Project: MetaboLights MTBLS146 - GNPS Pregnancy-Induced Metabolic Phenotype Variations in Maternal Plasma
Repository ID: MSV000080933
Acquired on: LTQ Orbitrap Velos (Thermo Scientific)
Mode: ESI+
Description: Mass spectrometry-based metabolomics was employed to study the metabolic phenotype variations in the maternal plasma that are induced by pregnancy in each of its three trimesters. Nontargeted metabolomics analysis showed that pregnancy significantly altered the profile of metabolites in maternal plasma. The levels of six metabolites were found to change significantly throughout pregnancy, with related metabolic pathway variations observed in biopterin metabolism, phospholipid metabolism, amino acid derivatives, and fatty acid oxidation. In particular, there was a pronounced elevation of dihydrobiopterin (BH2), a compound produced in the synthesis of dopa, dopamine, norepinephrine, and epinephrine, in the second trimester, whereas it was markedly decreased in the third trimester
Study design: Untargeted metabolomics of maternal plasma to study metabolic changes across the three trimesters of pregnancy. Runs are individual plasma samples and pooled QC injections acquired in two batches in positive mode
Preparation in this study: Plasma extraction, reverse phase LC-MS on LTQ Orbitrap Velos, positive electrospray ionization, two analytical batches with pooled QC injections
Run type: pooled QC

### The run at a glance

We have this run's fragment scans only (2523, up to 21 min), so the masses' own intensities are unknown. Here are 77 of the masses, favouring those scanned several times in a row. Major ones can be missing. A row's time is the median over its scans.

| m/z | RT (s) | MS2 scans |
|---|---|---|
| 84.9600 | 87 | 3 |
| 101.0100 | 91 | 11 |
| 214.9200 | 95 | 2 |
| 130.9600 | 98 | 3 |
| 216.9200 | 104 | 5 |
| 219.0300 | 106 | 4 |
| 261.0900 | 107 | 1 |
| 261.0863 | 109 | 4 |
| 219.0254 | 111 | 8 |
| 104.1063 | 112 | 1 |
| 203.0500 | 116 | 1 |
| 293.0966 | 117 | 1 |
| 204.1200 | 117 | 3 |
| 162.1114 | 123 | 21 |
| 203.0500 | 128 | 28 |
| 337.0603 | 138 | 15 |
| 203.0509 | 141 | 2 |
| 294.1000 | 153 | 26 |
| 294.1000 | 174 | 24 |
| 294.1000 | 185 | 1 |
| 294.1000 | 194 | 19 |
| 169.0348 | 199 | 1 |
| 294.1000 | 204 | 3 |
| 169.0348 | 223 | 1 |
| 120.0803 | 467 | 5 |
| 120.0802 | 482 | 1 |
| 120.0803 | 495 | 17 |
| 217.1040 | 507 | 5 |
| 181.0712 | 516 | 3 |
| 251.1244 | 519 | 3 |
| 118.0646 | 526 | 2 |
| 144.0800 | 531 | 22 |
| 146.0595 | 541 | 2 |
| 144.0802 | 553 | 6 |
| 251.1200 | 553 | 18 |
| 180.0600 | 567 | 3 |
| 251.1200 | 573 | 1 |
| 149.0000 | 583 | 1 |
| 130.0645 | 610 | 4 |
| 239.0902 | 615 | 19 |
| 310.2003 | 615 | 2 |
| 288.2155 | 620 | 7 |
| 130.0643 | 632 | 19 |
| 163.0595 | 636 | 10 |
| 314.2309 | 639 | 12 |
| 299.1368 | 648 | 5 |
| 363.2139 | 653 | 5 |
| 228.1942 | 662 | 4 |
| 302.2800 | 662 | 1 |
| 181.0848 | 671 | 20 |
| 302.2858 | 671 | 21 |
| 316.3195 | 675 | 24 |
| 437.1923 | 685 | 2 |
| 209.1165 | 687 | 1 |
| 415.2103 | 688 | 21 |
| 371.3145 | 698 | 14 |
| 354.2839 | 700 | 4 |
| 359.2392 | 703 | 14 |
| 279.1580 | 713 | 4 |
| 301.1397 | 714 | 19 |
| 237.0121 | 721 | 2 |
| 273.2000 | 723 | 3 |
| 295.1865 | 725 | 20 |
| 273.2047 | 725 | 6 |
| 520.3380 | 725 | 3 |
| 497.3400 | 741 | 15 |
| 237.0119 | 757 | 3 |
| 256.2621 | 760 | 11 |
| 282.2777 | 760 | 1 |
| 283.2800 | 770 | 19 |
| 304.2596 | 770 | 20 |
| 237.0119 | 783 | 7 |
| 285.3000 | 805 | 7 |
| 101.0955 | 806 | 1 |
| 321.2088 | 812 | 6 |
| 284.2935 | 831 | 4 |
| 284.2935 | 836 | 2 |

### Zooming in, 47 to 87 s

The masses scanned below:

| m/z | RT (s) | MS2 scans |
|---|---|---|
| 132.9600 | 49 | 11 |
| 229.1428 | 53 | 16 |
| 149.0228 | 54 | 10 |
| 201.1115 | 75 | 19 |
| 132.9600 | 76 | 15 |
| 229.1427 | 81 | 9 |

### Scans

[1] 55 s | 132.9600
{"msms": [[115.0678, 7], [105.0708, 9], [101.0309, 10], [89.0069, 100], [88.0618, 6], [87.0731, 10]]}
Likely inorganic or metal-containing ion. This scan alone may not settle the call. Confidence 0.78.

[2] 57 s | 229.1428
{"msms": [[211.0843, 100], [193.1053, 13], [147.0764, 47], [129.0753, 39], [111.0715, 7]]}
Tentative composition C12H21O4+. This scan alone may not settle the call. Much of the strong signal is not assigned to this ion.

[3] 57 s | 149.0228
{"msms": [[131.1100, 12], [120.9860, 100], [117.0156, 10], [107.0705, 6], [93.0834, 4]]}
Tentative composition C8H5O3+. This scan alone may not settle the call. Much of the strong signal is not assigned to this ion.

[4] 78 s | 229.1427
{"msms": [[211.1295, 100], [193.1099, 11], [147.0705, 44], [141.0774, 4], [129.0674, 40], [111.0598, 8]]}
Ion C12H21O4+, likely [M+H]+ of C12H20O4; structure open.

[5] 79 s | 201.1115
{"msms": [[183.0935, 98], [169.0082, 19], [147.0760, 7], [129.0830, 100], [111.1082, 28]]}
Tentative composition C10H17O4+. This scan alone may not settle the call. Much of the strong signal is not assigned to this ion.

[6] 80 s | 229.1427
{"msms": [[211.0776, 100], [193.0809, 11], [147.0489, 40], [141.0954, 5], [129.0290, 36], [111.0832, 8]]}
Tentative composition C12H21O4+. This scan alone may not settle the call. Much of the strong signal is not assigned to this ion.

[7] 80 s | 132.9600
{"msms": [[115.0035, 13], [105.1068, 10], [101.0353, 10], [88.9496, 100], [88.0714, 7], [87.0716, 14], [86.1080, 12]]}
Likely inorganic or metal-containing ion. This scan alone may not settle the call. Confidence 0.78.

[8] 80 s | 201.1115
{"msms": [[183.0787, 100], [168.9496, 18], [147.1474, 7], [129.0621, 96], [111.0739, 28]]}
Tentative composition C10H17O4+. This scan alone may not settle the call. Much of the strong signal is not assigned to this ion.

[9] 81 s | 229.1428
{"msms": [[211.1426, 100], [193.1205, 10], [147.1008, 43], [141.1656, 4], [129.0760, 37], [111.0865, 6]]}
Tentative composition C12H21O4+. This scan alone may not settle the call. Much of the strong signal is not assigned to this ion.

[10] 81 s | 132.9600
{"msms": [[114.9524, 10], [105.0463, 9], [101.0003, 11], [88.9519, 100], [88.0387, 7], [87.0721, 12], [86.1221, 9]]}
Likely inorganic or metal-containing ion. This scan alone may not settle the call. Confidence 0.78.

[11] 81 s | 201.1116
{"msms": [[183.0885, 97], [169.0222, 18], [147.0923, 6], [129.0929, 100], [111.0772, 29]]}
Tentative composition C10H17O4+. This scan alone may not settle the call. Much of the strong signal is not assigned to this ion.

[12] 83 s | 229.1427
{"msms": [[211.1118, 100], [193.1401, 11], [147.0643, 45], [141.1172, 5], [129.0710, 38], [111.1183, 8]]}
Tentative composition C12H21O4+. This scan alone may not settle the call. Much of the strong signal is not assigned to this ion.

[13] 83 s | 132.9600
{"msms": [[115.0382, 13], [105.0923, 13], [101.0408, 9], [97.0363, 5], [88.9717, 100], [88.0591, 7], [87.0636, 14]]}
Likely inorganic or metal-containing ion. This scan alone may not settle the call. Confidence 0.78.

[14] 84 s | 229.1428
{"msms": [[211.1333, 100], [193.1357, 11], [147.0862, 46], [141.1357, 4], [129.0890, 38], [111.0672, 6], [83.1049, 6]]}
Tentative composition C12H21O4+. Confidence 0.57.
Peak assignments: 211.1333 = C12H19O3+ (loss of H2O)

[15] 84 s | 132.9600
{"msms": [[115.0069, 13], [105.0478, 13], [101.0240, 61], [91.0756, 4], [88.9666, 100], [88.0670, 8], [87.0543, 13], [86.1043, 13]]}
Likely inorganic or metal-containing ion. This scan alone may not settle the call. Confidence 0.78.

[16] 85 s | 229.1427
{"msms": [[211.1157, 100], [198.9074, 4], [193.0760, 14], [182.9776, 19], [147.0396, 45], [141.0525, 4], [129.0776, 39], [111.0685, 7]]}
Tentative composition C12H21O4+. This scan alone may not settle the call. Much of the strong signal is not assigned to this ion.

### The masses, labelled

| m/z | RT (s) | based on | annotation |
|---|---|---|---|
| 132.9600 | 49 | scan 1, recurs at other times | probably an inorganic or metal-containing ion (perhaps background, or a peak's tail) |
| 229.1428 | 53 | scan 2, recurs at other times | tentatively C12H21O4+ (the spectrum may be mixed) (perhaps background, or a peak's tail) |
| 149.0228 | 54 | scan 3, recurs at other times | tentatively C8H5O3+ (the spectrum may be mixed) (perhaps background, or a peak's tail) |
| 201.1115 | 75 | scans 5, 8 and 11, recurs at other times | tentatively C10H17O4+ (the spectrum may be mixed) (perhaps background, or a peak's tail) |
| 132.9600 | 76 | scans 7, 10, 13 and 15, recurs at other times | probably an inorganic or metal-containing ion (perhaps background, or a peak's tail) |
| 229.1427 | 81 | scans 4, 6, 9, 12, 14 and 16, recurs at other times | probably C12H20O4 [M+H]+ (perhaps background, or a peak's tail) |